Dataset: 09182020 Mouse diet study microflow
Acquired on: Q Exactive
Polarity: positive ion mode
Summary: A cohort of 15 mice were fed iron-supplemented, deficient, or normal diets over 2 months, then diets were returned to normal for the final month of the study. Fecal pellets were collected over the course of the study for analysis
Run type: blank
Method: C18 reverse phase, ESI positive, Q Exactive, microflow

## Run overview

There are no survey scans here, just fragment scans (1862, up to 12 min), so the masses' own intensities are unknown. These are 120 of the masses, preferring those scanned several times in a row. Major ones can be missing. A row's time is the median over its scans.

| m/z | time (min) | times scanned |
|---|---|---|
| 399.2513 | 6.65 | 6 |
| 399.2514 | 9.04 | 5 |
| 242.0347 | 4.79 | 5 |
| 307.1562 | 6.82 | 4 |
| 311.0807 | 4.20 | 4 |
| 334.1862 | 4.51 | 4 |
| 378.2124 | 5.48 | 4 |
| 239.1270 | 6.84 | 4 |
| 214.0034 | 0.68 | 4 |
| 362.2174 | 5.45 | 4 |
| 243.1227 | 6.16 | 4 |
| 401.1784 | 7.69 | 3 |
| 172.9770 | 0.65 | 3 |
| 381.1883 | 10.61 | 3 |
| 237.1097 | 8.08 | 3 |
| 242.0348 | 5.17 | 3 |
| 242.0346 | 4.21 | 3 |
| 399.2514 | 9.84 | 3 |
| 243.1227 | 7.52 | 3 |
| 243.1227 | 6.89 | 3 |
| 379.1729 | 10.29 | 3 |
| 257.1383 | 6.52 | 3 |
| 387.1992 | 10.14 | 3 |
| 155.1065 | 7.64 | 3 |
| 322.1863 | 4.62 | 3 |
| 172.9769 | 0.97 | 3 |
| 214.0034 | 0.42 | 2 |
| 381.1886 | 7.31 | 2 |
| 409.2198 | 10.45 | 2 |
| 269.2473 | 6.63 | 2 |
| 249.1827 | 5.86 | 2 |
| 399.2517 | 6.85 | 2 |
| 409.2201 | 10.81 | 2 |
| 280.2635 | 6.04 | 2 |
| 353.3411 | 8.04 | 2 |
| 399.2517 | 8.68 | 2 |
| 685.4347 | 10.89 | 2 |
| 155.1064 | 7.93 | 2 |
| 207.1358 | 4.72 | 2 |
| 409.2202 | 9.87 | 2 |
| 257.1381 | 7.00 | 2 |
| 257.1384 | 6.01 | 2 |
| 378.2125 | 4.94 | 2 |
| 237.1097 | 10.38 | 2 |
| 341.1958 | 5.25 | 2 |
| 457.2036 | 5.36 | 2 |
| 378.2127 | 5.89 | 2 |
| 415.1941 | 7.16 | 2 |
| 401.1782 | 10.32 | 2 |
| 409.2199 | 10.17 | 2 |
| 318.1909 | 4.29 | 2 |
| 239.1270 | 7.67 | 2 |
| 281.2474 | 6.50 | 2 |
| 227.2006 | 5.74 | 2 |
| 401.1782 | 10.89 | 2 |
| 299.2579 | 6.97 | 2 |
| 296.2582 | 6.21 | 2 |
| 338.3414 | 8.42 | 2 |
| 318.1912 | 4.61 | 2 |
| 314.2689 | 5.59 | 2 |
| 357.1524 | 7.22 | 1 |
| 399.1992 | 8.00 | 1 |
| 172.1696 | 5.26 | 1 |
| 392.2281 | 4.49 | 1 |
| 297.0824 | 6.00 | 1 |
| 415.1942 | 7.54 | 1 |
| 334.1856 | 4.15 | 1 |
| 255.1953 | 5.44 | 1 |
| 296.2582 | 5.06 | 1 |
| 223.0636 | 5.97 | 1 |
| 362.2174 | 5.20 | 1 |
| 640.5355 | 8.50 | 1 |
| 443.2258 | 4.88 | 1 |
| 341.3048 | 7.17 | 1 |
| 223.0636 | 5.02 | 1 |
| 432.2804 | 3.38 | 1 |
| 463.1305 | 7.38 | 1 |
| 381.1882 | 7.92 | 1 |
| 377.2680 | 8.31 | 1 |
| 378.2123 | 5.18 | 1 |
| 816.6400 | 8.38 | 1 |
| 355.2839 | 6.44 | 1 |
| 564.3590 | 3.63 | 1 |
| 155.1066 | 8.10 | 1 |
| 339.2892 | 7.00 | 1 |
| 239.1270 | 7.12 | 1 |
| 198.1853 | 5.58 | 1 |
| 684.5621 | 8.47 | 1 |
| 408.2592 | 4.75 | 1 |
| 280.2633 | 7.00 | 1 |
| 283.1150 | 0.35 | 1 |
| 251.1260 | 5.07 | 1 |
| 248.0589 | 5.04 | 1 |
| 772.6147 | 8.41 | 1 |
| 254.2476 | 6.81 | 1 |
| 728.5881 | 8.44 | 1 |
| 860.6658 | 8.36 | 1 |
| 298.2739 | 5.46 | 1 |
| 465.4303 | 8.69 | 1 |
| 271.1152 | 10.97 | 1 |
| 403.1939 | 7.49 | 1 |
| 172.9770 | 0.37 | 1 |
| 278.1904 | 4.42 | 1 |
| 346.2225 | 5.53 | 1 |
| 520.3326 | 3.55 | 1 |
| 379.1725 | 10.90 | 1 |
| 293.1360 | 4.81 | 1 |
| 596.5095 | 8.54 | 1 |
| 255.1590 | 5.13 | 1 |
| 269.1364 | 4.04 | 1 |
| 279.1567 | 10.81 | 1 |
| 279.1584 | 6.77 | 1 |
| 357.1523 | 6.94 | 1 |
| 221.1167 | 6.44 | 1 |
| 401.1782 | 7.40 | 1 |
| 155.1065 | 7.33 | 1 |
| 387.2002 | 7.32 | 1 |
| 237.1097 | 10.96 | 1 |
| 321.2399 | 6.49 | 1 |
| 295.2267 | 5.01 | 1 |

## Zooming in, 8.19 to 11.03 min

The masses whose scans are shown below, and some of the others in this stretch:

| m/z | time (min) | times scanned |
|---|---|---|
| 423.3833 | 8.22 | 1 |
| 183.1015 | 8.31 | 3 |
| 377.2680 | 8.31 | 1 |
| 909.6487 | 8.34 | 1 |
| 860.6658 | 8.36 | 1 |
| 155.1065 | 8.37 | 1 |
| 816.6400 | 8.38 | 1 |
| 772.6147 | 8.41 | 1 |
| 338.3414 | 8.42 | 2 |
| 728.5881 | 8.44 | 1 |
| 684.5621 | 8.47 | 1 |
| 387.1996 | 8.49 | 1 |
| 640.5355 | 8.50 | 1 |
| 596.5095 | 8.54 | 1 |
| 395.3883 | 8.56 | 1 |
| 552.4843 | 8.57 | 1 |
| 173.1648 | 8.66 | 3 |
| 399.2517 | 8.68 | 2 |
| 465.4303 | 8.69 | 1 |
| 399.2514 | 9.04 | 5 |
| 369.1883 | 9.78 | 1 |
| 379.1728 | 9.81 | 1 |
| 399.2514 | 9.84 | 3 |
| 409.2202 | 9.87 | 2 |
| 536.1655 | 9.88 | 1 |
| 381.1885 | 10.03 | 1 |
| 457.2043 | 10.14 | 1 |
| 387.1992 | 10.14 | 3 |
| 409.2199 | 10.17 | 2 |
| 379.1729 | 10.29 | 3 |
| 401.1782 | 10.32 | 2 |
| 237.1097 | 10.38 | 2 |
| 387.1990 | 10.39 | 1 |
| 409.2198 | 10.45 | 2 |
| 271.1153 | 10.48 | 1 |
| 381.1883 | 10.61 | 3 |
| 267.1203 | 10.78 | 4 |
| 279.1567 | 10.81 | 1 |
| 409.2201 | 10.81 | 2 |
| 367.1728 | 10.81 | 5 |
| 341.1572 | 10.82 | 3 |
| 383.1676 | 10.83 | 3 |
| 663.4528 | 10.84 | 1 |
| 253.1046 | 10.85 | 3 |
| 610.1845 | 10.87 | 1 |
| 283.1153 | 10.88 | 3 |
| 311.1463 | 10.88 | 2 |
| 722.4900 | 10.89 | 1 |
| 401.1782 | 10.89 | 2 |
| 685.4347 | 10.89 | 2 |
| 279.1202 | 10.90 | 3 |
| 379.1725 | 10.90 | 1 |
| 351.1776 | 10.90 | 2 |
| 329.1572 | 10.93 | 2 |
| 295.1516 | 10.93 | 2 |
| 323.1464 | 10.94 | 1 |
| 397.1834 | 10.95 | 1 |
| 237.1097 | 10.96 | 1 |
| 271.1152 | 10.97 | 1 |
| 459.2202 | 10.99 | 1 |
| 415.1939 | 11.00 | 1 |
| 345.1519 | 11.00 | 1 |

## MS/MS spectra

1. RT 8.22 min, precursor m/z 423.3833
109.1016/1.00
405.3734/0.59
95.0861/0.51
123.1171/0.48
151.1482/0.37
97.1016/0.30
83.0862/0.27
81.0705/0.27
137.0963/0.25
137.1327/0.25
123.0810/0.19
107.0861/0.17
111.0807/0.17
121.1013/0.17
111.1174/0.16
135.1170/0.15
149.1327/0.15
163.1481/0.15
Ion C27H51O3+, likely [M+H]+ of C27H50O3; structure open. Confidence 0.74.
Assigned peaks: 81.0705 C6H9+; 83.0862 C6H11+; 95.0861 C7H11+; 97.1016 C7H13+; 107.0861 C8H11+; 109.1016 C8H13+; 111.0807 C7H11O+; 111.1174 C8H15+; 135.1170 C10H15+; 137.1327 C10H17+; 149.1327 C11H17+; 151.1482 C11H19+; 163.1481 C12H19+; 405.3734 C27H49O2+ loss of H2O

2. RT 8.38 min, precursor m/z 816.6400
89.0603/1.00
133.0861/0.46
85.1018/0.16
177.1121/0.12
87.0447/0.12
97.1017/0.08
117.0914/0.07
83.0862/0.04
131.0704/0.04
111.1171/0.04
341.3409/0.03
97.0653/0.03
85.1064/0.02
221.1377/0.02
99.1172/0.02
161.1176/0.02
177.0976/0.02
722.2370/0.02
Ion C42H90NO13+, likely [M+NH4]+ of C42H86O13; structure open. Confidence 0.96. Likely class: Organooxygen compounds.
Assigned peaks: 85.1018 C6H13+; 87.0447 C4H7O2+; 89.0603 C4H9O2+; 97.1017 C7H13+; 117.0914 C6H13O2+; 133.0861 C6H13O3+; 177.1121 C8H17O4+

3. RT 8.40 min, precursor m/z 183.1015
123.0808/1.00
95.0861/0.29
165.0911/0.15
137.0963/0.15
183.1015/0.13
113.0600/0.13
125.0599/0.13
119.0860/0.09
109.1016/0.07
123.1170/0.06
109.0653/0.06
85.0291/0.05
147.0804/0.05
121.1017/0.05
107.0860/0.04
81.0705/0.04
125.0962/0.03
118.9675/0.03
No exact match. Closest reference: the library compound, COc1ccc(OC)c(CCN)c1 ([M+H]+ 182.1176), shifted by +0.9840 (+O -HN). Likely C10H14O3, observed as [M+H]+. Treat the relationship as a lead only.
Assigned peaks: 81.0705 C6H9+; 95.0861 C7H11+ loss of C3H4O3; 107.0860 C8H11+ loss of C2H4O3; 109.0653 C7H9O+ loss of C3H6O2; 109.1016 C8H13+ loss of C2H2O3; 113.0600 C6H9O2+ loss of C4H6O; 119.0860 C9H11+ loss of CH2O2 + H2O; 125.0599 C7H9O2+ loss of C3H6O; 125.0962 C8H13O+ loss of C2H2O2; 147.0804 C10H11O+ loss of 2 H2O; 165.0911 C10H13O2+ loss of H2O; 183.1015 precursor

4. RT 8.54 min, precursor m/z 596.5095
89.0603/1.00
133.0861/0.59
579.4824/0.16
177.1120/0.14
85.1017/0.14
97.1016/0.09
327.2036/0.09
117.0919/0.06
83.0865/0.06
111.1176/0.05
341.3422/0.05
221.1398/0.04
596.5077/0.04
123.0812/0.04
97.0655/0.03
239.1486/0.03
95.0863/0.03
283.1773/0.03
Ion C32H70NO8+, likely [M+NH4]+ of C32H66O8; structure open. Confidence 0.95. Likely class: Organooxygen compounds.
Possible structures for C32H66O8 [M+NH4]+ (probability): 51% CCCCCCCCCCCCCCCCCCOCCOCCOCCOCCOCCOCCOCCO; 49% not listed
Assigned peaks: 83.0865 C6H11+; 85.1017 C6H13+; 97.1016 C7H13+; 111.1176 C8H15+; 117.0919 C6H13O2+; 327.2036 C14H31O8+; 596.5077 precursor

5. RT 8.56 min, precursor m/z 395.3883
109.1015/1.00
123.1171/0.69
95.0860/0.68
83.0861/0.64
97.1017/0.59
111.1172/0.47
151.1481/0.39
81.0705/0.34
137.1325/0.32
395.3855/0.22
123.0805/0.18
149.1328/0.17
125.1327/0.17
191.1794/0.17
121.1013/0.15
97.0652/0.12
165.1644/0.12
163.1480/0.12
Ion C26H51O2+, likely [M+H]+ of C26H50O2; structure open. Confidence 0.73.
Assigned peaks: 81.0705 C6H9+; 83.0861 C6H11+; 95.0860 C7H11+; 97.0652 C6H9O+; 97.1017 C7H13+; 109.1015 C8H13+; 111.1172 C8H15+; 125.1327 C9H17+; 137.1325 C10H17+; 149.1328 C11H17+; 151.1481 C11H19+; 163.1480 C12H19+; 165.1644 C12H21+; 191.1794 C14H23+; 395.3855 precursor

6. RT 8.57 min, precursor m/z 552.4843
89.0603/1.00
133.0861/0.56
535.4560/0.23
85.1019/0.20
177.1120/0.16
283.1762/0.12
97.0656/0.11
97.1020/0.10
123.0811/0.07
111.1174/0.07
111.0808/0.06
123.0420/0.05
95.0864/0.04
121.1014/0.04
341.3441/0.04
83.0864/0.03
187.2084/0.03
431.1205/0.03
Ion C30H66NO7+, likely [M+NH4]+ of C30H62O7; structure open. Confidence 0.94.
Possible structures for C30H62O7 [M+NH4]+ (probability): 37% CCCCCCCCCCCCCCCCCCOCCOCCOCCOCCOCCOCCO; 63% not listed
Assigned peaks: 85.1019 C6H13+; 95.0864 C7H11+; 97.0656 C6H9O+; 97.1020 C7H13+; 111.0808 C7H11O+; 111.1174 C8H15+; 283.1762 C12H27O7+

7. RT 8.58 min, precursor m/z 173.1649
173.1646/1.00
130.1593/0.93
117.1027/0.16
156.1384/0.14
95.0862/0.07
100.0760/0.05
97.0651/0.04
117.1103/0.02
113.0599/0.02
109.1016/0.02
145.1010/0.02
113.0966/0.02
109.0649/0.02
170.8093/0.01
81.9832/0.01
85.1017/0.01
Ion C9H21N2O+, likely [M+H]+ of C9H20N2O; structure open. Confidence 0.98. Likely class: Organic carbonic acids and derivatives.
Possible structures for C9H20N2O [M+H]+ (probability): 46% 1,1-dibutylurea, CCCCN(CCCC)C(N)=O; 54% not listed
Assigned peaks: 95.0862 C7H11+; 100.0760 C5H10NO+ loss of C4H11N; 117.1027 C5H13N2O+ loss of C4H8; 130.1593 C8H20N+ loss of HNCO; 156.1384 C9H18NO+ loss of NH3; 173.1646 precursor

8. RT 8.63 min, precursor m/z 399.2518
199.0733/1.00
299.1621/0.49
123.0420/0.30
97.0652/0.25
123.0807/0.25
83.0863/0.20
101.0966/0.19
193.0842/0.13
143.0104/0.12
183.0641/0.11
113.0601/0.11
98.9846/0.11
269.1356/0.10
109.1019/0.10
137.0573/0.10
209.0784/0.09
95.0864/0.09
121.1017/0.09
[M+H]+ of C18H39O7P; a weak lead is Tri(butoxyethyl)phosphate, CCCCOCCOP(=O)(OCCOCCCC)OCCOCCCC or something close to it. A better scan would help confirm this. Confidence 0.68.
Possible structures for C18H39O7P [M+H]+ (probability): 41% Tri(butoxyethyl)phosphate, CCCCOCCOP(=O)(OCCOCCCC)OCCOCCCC; 3% tris[1-(2-methylpropoxy)ethyl] phosphate, CC(C)COC(C)OP(=O)(OC(C)OCC(C)C)OC(C)OCC(C)C; 56% not listed
Assigned peaks: 83.0863 C6H11+; 95.0864 C7H11+; 97.0652 C6H9O+; 98.9846 H4O4P+; 101.0966 C6H13O+; 109.1019 C8H13+; 113.0601 C6H9O2+; 143.0104 C2H8O5P+; 199.0733 C6H16O5P+; 299.1621 C12H28O6P+

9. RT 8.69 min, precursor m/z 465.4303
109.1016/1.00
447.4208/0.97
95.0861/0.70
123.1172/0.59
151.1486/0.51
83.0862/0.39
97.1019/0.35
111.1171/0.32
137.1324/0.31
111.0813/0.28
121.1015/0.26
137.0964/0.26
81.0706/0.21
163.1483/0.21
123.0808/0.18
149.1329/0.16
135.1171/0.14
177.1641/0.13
Ion C30H57O3+, likely [M+H]+ of C30H56O3; structure open. Confidence 0.73.
Assigned peaks: 81.0706 C6H9+; 83.0862 C6H11+; 95.0861 C7H11+; 97.1019 C7H13+; 109.1016 C8H13+; 111.0813 C7H11O+; 111.1171 C8H15+; 135.1171 C10H15+; 137.1324 C10H17+; 149.1329 C11H17+; 151.1486 C11H19+; 163.1483 C12H19+; 177.1641 C13H21+; 447.4208 C30H55O2+ loss of H2O

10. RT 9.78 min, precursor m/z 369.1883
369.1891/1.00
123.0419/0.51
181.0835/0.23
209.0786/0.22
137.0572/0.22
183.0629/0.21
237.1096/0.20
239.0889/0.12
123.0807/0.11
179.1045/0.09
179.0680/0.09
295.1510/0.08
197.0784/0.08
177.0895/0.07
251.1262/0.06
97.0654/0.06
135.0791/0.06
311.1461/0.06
Ion C17H30NaO7+, likely [M+Na]+ of C17H30O7; structure open. Confidence 0.83.
Assigned peaks: 97.0654 C6H9O+; 135.0791 C7H12NaO+; 177.0895 C9H14NaO2+; 179.0680 C8H12NaO3+; 179.1045 C9H16NaO2+; 181.0835 C8H14NaO3+; 183.0629 C7H12NaO4+; 197.0784 C8H14NaO4+; 209.0786 C9H14NaO4+; 237.1096 C11H18NaO4+; 251.1262 C12H20NaO4+; 369.1891 precursor

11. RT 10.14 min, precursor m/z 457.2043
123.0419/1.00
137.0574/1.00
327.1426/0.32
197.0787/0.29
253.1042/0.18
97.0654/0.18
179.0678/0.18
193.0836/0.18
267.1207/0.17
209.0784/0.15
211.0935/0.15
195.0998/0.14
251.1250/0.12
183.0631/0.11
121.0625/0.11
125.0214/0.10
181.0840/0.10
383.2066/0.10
Ion C20H34NaO10+, likely [M+Na]+ of C20H34O10; structure open. Confidence 0.83.
Assigned peaks: 97.0654 C6H9O+; 121.0625 C6H10NaO+; 125.0214 C4H6NaO3+; 179.0678 C8H12NaO3+; 181.0840 C8H14NaO3+; 183.0631 C7H12NaO4+; 193.0836 C9H14NaO3+; 195.0998 C9H16NaO3+; 197.0787 C8H14NaO4+; 209.0784 C9H14NaO4+; 267.1207 C12H20NaO5+; 327.1426 C14H24NaO7+; 383.2066 C18H32NaO7+ loss of C2H2O3

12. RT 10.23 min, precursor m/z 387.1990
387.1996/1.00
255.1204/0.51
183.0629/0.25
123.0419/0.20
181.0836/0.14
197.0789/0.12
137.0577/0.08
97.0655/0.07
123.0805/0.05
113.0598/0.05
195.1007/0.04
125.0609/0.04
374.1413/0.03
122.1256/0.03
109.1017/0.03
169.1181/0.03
Ion C17H32NaO8+, likely [M+Na]+ of C17H32O8; structure open. Confidence 0.86. Likely class: Fatty Acyls.
Assigned peaks: 97.0655 C6H9O+; 109.1017 C8H13+; 113.0598 C6H9O2+; 125.0609 C7H9O2+; 181.0836 C8H14NaO3+; 183.0629 C7H12NaO4+; 195.1007 C9H16NaO3+; 197.0789 C8H14NaO4+; 255.1204 C11H20NaO5+; 387.1996 precursor

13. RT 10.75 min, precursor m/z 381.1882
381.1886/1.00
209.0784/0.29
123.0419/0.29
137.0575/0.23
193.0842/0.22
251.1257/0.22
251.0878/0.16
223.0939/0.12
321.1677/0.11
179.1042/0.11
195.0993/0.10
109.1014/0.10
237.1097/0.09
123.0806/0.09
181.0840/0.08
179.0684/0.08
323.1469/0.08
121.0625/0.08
Ion C18H30NaO7+, likely [M+Na]+ of C18H30O7; structure open. Confidence 0.79.
Assigned peaks: 109.1014 C8H13+; 121.0625 C6H10NaO+; 179.0684 C8H12NaO3+; 179.1042 C9H16NaO2+; 181.0840 C8H14NaO3+; 193.0842 C9H14NaO3+; 195.0993 C9H16NaO3+; 209.0784 C9H14NaO4+; 223.0939 C10H16NaO4+; 237.1097 C11H18NaO4+; 251.1257 C12H20NaO4+; 321.1677 C16H26NaO5+ loss of C2H4O2; 323.1469 C15H24NaO6+ loss of C3H6O; 381.1886 precursor

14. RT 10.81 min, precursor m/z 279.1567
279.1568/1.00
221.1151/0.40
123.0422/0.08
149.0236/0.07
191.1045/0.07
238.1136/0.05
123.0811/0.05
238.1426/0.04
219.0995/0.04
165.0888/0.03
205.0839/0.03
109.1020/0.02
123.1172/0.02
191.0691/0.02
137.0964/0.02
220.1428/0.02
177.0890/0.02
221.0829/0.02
Tentative composition C14H24NaO4+. Confidence 0.67.
Assigned peaks: 109.1020 C8H13+; 165.0888 C8H14NaO2+; 177.0890 C9H14NaO2+; 191.0691 C9H12NaO3+ loss of C5H12O; 191.1045 C10H16NaO2+ loss of C4H8O2; 205.0839 C10H14NaO3+ loss of C4H10O; 219.0995 C11H16NaO3+ loss of C3H8O; 221.1151 C11H18NaO3+ loss of C3H6O; 279.1568 precursor

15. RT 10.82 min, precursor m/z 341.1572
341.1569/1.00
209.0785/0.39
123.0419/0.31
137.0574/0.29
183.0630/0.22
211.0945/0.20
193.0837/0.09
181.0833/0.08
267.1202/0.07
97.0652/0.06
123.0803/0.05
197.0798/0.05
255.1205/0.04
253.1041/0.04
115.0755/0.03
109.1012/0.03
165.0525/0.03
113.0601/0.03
Ion C15H26NaO7+, likely [M+Na]+ of C15H26O7; structure open. Confidence 0.73.
Assigned peaks: 97.0652 C6H9O+; 109.1012 C8H13+; 113.0601 C6H9O2+; 115.0755 C6H11O2+; 165.0525 C7H10NaO3+; 181.0833 C8H14NaO3+; 183.0630 C7H12NaO4+; 193.0837 C9H14NaO3+; 197.0798 C8H14NaO4+; 209.0785 C9H14NaO4+; 211.0945 C9H16NaO4+; 255.1205 C11H20NaO5+ loss of C4H6O2; 341.1569 precursor

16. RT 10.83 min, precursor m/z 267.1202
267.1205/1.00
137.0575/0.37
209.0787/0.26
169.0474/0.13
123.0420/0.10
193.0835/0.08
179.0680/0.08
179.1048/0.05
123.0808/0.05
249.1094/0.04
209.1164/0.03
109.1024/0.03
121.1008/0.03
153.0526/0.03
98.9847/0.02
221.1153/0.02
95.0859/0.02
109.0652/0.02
Ion C12H20NaO5+, likely [M+Na]+ of C12H20O5; structure open. Confidence 0.71.
Assigned peaks: 95.0859 C7H11+; 109.0652 C7H9O+; 109.1024 C8H13+; 153.0526 C6H10NaO3+; 169.0474 C6H10NaO4+ loss of C6H10O; 179.0680 C8H12NaO3+ loss of C4H8O2; 179.1048 C9H16NaO2+ loss of C3H4O3; 193.0835 C9H14NaO3+ loss of C3H6O2; 209.0787 C9H14NaO4+ loss of C3H6O; 209.1164 C10H18NaO3+ loss of C2H2O2; 221.1153 C11H18NaO3+ loss of CH2O2; 267.1205 precursor

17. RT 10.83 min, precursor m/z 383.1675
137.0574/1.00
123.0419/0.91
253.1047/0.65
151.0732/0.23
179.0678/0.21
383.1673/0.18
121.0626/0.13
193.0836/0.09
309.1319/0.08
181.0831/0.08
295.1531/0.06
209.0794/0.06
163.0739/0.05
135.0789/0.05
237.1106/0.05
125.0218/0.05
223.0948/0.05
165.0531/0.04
Ion C17H28NaO8+, likely [M+Na]+ of C17H28O8; structure open. Confidence 0.82.
Assigned peaks: 121.0626 C6H10NaO+; 125.0218 C4H6NaO3+; 135.0789 C7H12NaO+; 151.0732 C7H12NaO2+; 163.0739 C8H12NaO2+; 165.0531 C7H10NaO3+; 179.0678 C8H12NaO3+; 193.0836 C9H14NaO3+; 209.0794 C9H14NaO4+; 223.0948 C10H16NaO4+; 237.1106 C11H18NaO4+; 253.1047 C11H18NaO5+; 295.1531 C14H24NaO5+ loss of C3H4O3; 309.1319 C14H22NaO6+ loss of C3H6O2; 383.1673 precursor

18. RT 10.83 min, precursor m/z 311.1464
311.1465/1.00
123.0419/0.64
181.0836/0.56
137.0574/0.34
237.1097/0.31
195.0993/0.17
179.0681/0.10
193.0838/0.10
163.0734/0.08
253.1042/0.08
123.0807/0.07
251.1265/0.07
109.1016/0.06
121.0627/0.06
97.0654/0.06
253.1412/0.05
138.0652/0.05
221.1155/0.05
Ion C14H24NaO6+, likely [M+Na]+ of C14H24O6; structure open. Confidence 0.85.
Assigned peaks: 97.0654 C6H9O+; 109.1016 C8H13+; 121.0627 C6H10NaO+; 163.0734 C8H12NaO2+; 179.0681 C8H12NaO3+; 181.0836 C8H14NaO3+; 193.0838 C9H14NaO3+; 195.0993 C9H16NaO3+; 221.1155 C11H18NaO3+ loss of C3H6O3; 237.1097 C11H18NaO4+ loss of C3H6O2; 251.1265 C12H20NaO4+ loss of C2H4O2; 253.1412 C12H22NaO4+ loss of C2H2O2; 311.1465 precursor

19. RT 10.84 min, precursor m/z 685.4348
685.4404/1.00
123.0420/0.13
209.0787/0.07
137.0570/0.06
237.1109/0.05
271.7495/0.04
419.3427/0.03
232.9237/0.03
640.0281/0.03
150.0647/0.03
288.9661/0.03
Composition C42H63NaO4P+; not identified further. This ion alone may not settle the call.

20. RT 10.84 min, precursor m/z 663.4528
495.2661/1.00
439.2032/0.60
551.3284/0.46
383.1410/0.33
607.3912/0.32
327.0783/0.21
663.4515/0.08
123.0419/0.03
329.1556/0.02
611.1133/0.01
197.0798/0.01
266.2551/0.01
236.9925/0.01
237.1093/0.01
Neutral formula C42H63O4P ([M+H]+); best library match Tris(2,4-di-tert-butylphenyl)phosphate, SMILES CC(C)(C)c1ccc(OP(=O)(Oc2ccc(C(C)(C)C)cc2C(C)(C)C)Oc2ccc(C(C)(C)C)cc2C(C)(C)C)c(C(C)(C)C)c1. Isomers are not excluded. Compound class: Organic acids and derivatives / Organic phosphoric acids and derivatives.
Assigned peaks: 383.1410 C22H24O4P+; 495.2661 C30H40O4P+; 607.3912 C38H56O4P+ loss of C4H8; 663.4515 precursor

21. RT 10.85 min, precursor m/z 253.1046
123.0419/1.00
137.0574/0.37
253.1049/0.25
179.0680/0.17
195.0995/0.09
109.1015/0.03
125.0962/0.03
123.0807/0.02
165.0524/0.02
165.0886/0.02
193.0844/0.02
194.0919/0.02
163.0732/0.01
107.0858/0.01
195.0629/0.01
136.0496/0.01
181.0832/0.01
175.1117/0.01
Ion C11H18NaO5+, likely [M+Na]+ of C11H18O5; structure open. Confidence 0.83.
Assigned peaks: 179.0680 C8H12NaO3+ loss of C3H6O2; 195.0995 C9H16NaO3+ loss of C2H2O2; 253.1049 precursor

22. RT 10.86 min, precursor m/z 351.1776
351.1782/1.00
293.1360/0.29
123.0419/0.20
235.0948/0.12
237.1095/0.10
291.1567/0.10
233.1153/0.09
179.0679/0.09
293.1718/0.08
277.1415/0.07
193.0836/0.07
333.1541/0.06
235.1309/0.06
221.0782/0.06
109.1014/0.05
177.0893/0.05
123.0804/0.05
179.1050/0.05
Ion C17H28NaO6+, likely [M+Na]+ of C17H28O6; structure open. Confidence 0.84.
Assigned peaks: 109.1014 C8H13+; 177.0893 C9H14NaO2+; 179.0679 C8H12NaO3+; 179.1050 C9H16NaO2+; 193.0836 C9H14NaO3+; 233.1153 C12H18NaO3+; 235.0948 C11H16NaO4+; 235.1309 C12H20NaO3+; 277.1415 C14H22NaO4+ loss of C3H6O2; 293.1360 C14H22NaO5+ loss of C3H6O; 351.1782 precursor

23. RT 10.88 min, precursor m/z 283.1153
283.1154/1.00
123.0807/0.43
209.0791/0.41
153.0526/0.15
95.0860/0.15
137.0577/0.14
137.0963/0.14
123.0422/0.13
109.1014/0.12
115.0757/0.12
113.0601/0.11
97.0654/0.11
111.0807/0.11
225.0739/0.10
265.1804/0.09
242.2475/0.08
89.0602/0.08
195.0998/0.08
Tentative composition C12H20NaO6+. Confidence 0.87.
Possible structures for C12H20O6 [M+Na]+ (probability): 14% 1,2,3-tripropanoylglycerol, CCC(=O)OCC(COC(=O)CC)OC(=O)CC; 4% 1-[2,3-bis(2-oxopropoxy)propoxy]propan-2-one, CC(=O)COCC(COCC(C)=O)OCC(C)=O; 82% not listed
Assigned peaks: 89.0602 C4H9O2+; 95.0860 C7H11+; 97.0654 C6H9O+; 109.1014 C8H13+; 111.0807 C7H11O+; 113.0601 C6H9O2+; 115.0757 C6H11O2+; 153.0526 C6H10NaO3+; 195.0998 C9H16NaO3+ loss of C3H4O3; 209.0791 C9H14NaO4+ loss of C3H6O2; 225.0739 C9H14NaO5+ loss of C3H6O; 283.1154 precursor

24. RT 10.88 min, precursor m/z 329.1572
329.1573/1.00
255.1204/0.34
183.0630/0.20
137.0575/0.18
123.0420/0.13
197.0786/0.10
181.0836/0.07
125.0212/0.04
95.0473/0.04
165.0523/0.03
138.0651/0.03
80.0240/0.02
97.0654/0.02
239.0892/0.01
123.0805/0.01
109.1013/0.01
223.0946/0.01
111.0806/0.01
Ion C14H26NaO7+, likely [M+Na]+ of C14H26O7; structure open. Confidence 0.83.
Assigned peaks: 95.0473 C4H8NaO+; 97.0654 C6H9O+; 125.0212 C4H6NaO3+; 165.0523 C7H10NaO3+; 181.0836 C8H14NaO3+; 183.0630 C7H12NaO4+; 197.0786 C8H14NaO4+; 239.0892 C10H16NaO5+ loss of C4H10O2; 255.1204 C11H20NaO5+ loss of C3H6O2; 329.1573 precursor

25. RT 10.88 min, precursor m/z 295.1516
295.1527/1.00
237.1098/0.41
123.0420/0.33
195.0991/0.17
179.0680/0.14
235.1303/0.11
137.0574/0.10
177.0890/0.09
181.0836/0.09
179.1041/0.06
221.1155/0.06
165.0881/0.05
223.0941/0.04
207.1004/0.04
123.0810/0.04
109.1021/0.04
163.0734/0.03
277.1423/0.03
Ion C14H24NaO5+, likely [M+Na]+ of C14H24O5; structure open. Confidence 0.76.
Assigned peaks: 109.1021 C8H13+; 163.0734 C8H12NaO2+; 177.0890 C9H14NaO2+; 179.0680 C8H12NaO3+; 179.1041 C9H16NaO2+; 181.0836 C8H14NaO3+; 195.0991 C9H16NaO3+; 207.1004 C10H16NaO3+ loss of C4H8O2; 221.1155 C11H18NaO3+ loss of C3H6O2; 223.0941 C10H16NaO4+ loss of C4H8O; 237.1098 C11H18NaO4+ loss of C3H6O; 277.1423 C14H22NaO4+ loss of H2O; 295.1527 precursor

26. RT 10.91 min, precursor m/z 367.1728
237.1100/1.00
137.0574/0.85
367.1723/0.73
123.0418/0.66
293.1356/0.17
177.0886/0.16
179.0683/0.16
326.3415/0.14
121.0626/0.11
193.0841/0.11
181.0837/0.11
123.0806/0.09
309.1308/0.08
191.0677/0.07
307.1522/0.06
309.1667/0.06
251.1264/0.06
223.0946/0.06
Ion C17H28NaO7+, likely [M+Na]+ of C17H28O7; structure open. Confidence 0.83.
Assigned peaks: 121.0626 C6H10NaO+; 177.0886 C9H14NaO2+; 179.0683 C8H12NaO3+; 181.0837 C8H14NaO3+; 191.0677 C9H12NaO3+; 193.0841 C9H14NaO3+; 223.0946 C10H16NaO4+; 237.1100 C11H18NaO4+; 251.1264 C12H20NaO4+; 307.1522 C15H24NaO5+ loss of C2H4O2; 367.1723 precursor

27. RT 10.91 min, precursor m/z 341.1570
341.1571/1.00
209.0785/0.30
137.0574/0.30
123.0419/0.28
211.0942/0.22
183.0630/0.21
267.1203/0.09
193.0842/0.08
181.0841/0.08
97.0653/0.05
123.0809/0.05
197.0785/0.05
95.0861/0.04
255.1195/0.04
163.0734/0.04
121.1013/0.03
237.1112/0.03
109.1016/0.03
Ion C15H26NaO7+, likely [M+Na]+ of C15H26O7; structure open. Confidence 0.74.
Assigned peaks: 95.0861 C7H11+; 97.0653 C6H9O+; 109.1016 C8H13+; 163.0734 C8H12NaO2+; 181.0841 C8H14NaO3+; 183.0630 C7H12NaO4+; 193.0842 C9H14NaO3+; 197.0785 C8H14NaO4+; 209.0785 C9H14NaO4+; 211.0942 C9H16NaO4+; 237.1112 C11H18NaO4+; 267.1203 C12H20NaO5+ loss of C3H6O2; 341.1571 precursor

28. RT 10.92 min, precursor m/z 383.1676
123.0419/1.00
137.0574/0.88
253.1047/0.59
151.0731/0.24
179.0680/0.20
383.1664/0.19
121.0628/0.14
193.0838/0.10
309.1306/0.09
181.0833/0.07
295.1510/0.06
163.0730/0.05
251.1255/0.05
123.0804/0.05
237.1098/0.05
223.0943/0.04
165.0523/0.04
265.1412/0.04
Ion C17H28NaO8+, likely [M+Na]+ of C17H28O8; structure open. Confidence 0.82.
Assigned peaks: 121.0628 C6H10NaO+; 151.0731 C7H12NaO2+; 163.0730 C8H12NaO2+; 165.0523 C7H10NaO3+; 179.0680 C8H12NaO3+; 181.0833 C8H14NaO3+; 193.0838 C9H14NaO3+; 223.0943 C10H16NaO4+; 237.1098 C11H18NaO4+; 251.1255 C12H20NaO4+; 253.1047 C11H18NaO5+; 383.1664 precursor

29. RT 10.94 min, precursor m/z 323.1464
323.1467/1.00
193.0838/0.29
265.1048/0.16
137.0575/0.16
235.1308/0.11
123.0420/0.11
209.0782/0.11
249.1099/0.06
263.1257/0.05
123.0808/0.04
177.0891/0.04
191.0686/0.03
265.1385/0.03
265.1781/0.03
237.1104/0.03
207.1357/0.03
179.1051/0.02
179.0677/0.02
Ion C15H24NaO6+, likely [M+Na]+ of C15H24O6; structure open. Confidence 0.85.
Assigned peaks: 177.0891 C9H14NaO2+; 179.0677 C8H12NaO3+; 179.1051 C9H16NaO2+; 191.0686 C9H12NaO3+; 193.0838 C9H14NaO3+; 207.1357 C11H20NaO2+; 235.1308 C12H20NaO3+ loss of C3H4O3; 237.1104 C11H18NaO4+ loss of C4H6O2; 249.1099 C12H18NaO4+ loss of C3H6O2; 263.1257 C13H20NaO4+ loss of C2H4O2; 265.1048 C12H18NaO5+ loss of C3H6O; 323.1467 precursor

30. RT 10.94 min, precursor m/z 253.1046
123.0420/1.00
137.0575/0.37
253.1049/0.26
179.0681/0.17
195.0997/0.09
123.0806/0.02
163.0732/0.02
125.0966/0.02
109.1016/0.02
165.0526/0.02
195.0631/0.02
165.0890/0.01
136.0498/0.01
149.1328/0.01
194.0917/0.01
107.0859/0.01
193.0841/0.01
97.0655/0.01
Ion C11H18NaO5+, likely [M+Na]+ of C11H18O5; structure open. Confidence 0.83.
Assigned peaks: 179.0681 C8H12NaO3+ loss of C3H6O2; 195.0997 C9H16NaO3+ loss of C2H2O2; 253.1049 precursor

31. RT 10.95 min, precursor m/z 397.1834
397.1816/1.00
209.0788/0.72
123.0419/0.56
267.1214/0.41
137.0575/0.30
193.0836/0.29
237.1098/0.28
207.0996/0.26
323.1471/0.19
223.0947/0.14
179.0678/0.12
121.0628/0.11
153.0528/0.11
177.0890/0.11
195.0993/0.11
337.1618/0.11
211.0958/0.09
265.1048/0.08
Candidate ion formulas, none certain: C18H30NaO8+, score 0.29. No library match.

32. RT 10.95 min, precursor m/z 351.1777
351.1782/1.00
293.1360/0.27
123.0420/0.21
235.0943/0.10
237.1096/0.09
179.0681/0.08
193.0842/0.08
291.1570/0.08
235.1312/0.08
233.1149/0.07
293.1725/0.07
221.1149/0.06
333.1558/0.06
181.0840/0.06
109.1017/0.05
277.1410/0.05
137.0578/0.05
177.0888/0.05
Ion C17H28NaO6+, likely [M+Na]+ of C17H28O6; structure open. Confidence 0.84.
Assigned peaks: 109.1017 C8H13+; 177.0888 C9H14NaO2+; 179.0681 C8H12NaO3+; 181.0840 C8H14NaO3+; 193.0842 C9H14NaO3+; 221.1149 C11H18NaO3+; 233.1149 C12H18NaO3+; 235.0943 C11H16NaO4+; 235.1312 C12H20NaO3+; 291.1570 C15H24NaO4+ loss of C2H4O2; 293.1360 C14H22NaO5+ loss of C3H6O; 293.1725 C15H26NaO4+ loss of C2H2O2; 351.1782 precursor

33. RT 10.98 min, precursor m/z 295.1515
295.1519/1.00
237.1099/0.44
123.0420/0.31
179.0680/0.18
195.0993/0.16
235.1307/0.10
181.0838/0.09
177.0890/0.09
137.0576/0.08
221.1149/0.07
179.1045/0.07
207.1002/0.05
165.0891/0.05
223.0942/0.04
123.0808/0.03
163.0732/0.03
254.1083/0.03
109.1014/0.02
Ion C14H24NaO5+, likely [M+Na]+ of C14H24O5; structure open. Confidence 0.76.
Assigned peaks: 109.1014 C8H13+; 163.0732 C8H12NaO2+; 165.0891 C8H14NaO2+; 177.0890 C9H14NaO2+; 179.0680 C8H12NaO3+; 179.1045 C9H16NaO2+; 181.0838 C8H14NaO3+; 195.0993 C9H16NaO3+; 207.1002 C10H16NaO3+ loss of C4H8O2; 221.1149 C11H18NaO3+ loss of C3H6O2; 223.0942 C10H16NaO4+ loss of C4H8O; 235.1307 C12H20NaO3+ loss of C2H4O2; 237.1099 C11H18NaO4+ loss of C3H6O; 295.1519 precursor

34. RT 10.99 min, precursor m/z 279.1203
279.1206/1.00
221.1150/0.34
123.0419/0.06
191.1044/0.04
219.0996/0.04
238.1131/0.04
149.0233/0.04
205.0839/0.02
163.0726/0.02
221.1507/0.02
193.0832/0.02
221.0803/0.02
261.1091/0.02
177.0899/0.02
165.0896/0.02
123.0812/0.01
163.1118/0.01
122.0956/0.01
Ion C13H20NaO5+, likely [M+Na]+ of C13H20O5; structure open. Confidence 0.73.
Assigned peaks: 149.0233 C8H5O3+; 163.0726 C8H12NaO2+; 163.1118 C11H15O+; 165.0896 C8H14NaO2+; 177.0899 C9H14NaO2+; 191.1044 C10H16NaO2+ loss of C3H4O3; 205.0839 C10H14NaO3+ loss of C3H6O2; 219.0996 C11H16NaO3+ loss of C2H4O2; 221.1150 C11H18NaO3+ loss of C2H2O2; 279.1206 precursor

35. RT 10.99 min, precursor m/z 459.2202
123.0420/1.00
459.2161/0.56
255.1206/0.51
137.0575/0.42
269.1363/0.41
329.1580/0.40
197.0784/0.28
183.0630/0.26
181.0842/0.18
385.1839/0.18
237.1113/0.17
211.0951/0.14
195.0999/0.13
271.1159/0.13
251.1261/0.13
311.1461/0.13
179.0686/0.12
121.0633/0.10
Candidate ion formulas, none certain: C20H36NaO10+, score 0.23. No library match.

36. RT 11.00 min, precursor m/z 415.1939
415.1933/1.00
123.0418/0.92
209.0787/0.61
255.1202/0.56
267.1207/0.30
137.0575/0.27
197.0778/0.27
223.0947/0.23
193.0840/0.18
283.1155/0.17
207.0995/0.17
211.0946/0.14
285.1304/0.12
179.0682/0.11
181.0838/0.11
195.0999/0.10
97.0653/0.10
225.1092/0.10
Tentative composition C18H32NaO9+. This ion alone may not settle the call. Confidence 0.90.
Assigned peaks: 97.0653 C6H9O+; 179.0682 C8H12NaO3+; 181.0838 C8H14NaO3+; 193.0840 C9H14NaO3+; 195.0999 C9H16NaO3+; 207.0995 C10H16NaO3+; 209.0787 C9H14NaO4+; 211.0946 C9H16NaO4+; 223.0947 C10H16NaO4+; 267.1207 C12H20NaO5+; 283.1155 C12H20NaO6+; 415.1933 precursor

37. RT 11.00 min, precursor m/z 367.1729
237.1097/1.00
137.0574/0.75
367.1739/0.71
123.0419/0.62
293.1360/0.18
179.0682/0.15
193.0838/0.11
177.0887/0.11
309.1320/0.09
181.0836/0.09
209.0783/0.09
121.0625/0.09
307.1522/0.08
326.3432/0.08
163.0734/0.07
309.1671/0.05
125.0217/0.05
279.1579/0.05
Ion C17H28NaO7+, likely [M+Na]+ of C17H28O7; structure open. Confidence 0.83.
Assigned peaks: 121.0625 C6H10NaO+; 125.0217 C4H6NaO3+; 163.0734 C8H12NaO2+; 177.0887 C9H14NaO2+; 179.0682 C8H12NaO3+; 181.0836 C8H14NaO3+; 193.0838 C9H14NaO3+; 209.0783 C9H14NaO4+; 237.1097 C11H18NaO4+; 279.1579 C14H24NaO4+ loss of C3H4O3; 307.1522 C15H24NaO5+ loss of C2H4O2; 309.1320 C14H22NaO6+ loss of C3H6O; 367.1739 precursor

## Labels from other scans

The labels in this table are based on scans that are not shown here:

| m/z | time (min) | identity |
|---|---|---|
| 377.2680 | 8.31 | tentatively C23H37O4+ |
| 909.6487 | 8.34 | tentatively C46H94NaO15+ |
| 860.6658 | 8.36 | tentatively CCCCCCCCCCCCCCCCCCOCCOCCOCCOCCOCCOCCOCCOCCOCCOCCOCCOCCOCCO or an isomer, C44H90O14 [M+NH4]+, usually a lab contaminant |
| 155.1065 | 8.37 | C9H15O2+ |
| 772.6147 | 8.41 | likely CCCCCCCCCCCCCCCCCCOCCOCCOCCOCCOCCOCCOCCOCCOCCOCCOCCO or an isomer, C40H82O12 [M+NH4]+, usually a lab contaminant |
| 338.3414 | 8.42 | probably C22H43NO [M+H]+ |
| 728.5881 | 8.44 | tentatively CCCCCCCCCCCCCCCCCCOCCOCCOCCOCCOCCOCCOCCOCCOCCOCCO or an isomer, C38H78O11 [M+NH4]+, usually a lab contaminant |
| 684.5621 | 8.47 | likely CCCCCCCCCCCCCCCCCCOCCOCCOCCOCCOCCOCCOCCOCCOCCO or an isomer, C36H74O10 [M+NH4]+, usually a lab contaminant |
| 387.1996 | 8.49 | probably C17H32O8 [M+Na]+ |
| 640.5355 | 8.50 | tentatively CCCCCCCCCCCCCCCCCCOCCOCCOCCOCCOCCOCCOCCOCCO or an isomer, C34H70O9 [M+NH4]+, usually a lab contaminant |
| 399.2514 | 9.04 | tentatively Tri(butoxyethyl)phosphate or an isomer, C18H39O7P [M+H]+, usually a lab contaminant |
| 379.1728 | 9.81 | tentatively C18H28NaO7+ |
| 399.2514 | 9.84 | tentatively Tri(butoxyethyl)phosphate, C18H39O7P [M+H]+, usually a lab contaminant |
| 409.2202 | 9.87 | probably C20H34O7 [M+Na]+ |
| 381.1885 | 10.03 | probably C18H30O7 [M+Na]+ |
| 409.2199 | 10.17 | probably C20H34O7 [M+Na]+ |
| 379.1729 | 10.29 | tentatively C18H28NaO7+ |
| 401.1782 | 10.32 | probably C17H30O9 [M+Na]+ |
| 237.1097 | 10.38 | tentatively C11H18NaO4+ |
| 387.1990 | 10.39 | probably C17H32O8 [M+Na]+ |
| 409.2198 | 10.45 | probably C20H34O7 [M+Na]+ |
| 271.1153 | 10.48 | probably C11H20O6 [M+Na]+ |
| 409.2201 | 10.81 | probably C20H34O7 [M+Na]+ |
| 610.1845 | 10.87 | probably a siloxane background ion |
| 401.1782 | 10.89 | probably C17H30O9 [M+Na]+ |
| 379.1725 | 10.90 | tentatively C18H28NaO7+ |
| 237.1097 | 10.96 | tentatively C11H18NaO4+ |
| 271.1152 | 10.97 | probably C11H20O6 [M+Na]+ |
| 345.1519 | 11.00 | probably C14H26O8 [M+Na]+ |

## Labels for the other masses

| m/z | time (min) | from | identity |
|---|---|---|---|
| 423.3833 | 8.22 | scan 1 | probably C27H50O3 [M+H]+ |
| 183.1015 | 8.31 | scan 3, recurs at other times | probably C10H14O3 [M+H]+ (perhaps background, or a peak's tail) |
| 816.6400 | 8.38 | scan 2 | probably C42H86O13 [M+NH4]+, in a PEG-type series, so probably a contaminant |
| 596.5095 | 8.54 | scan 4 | probably C32H66O8 [M+NH4]+, in a PEG-type series, so probably a contaminant |
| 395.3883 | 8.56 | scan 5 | probably C26H50O2 [M+H]+ |
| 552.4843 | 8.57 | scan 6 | probably C30H62O7 [M+NH4]+, in a PEG-type series, so probably a contaminant |
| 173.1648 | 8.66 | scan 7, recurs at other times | probably C9H20N2O [M+H]+ (perhaps background, or a peak's tail) |
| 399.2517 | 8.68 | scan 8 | tentatively Tri(butoxyethyl)phosphate or an isomer, C18H39O7P [M+H]+, usually a lab contaminant |
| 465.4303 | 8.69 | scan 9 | probably C30H56O3 [M+H]+ |
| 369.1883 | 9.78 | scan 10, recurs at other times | probably C17H30O7 [M+Na]+ (perhaps background, or a peak's tail) |
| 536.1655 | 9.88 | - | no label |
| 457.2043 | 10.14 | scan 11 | probably C20H34O10 [M+Na]+ |
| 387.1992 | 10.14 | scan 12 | probably C17H32O8 [M+Na]+ |
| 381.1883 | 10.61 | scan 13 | probably C18H30O7 [M+Na]+ |
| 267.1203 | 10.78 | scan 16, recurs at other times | probably C12H20O5 [M+Na]+ (perhaps background, or a peak's tail) |
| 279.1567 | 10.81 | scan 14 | tentatively C14H24NaO4+ |
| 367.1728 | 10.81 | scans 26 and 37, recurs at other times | probably C17H28O7 [M+Na]+ (perhaps background, or a peak's tail) |
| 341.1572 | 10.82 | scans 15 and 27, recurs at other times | probably C15H26O7 [M+Na]+ (perhaps background, or a peak's tail) |
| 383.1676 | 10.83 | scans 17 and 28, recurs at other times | probably C17H28O8 [M+Na]+ (perhaps background, or a peak's tail) |
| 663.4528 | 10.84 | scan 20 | putatively Tris(2,4-di-tert-butylphenyl)phosphate, C42H63O4P [M+H]+, usually a lab contaminant |
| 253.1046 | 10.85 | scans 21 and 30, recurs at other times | probably C11H18O5 [M+Na]+ (perhaps background, or a peak's tail) |
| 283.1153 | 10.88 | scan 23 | tentatively C12H20NaO6+ |
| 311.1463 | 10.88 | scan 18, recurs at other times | probably C14H24O6 [M+Na]+ (perhaps background, or a peak's tail) |
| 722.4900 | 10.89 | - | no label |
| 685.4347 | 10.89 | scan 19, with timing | probably [M+Na]+ of the molecule that gives 663.4528 (putatively Tris(2,4-di-tert-butylphenyl)phosphate), usually a lab contaminant |
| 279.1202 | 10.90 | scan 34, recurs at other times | probably C13H20O5 [M+Na]+ (perhaps background, or a peak's tail) |
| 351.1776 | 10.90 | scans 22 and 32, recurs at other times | probably C17H28O6 [M+Na]+ (perhaps background, or a peak's tail) |
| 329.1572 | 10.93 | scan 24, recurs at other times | probably C14H26O7 [M+Na]+ (perhaps background, or a peak's tail) |
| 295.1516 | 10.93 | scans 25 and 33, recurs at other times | probably C14H24O5 [M+Na]+ (perhaps background, or a peak's tail) |
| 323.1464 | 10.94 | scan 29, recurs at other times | probably C15H24O6 [M+Na]+ (perhaps background, or a peak's tail) |
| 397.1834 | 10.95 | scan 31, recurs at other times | no label (perhaps background, or a peak's tail) |
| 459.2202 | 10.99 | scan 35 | no label |
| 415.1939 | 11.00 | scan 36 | tentatively C18H32NaO9+ |

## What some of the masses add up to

- At 10.84 min, 2 masses probably come from one molecule, putatively Tris(2,4-di-tert-butylphenyl)phosphate (C42H63O4P), usually a lab contaminant: 663.4528 [M+H]+ and 685.4347 [M+Na]+.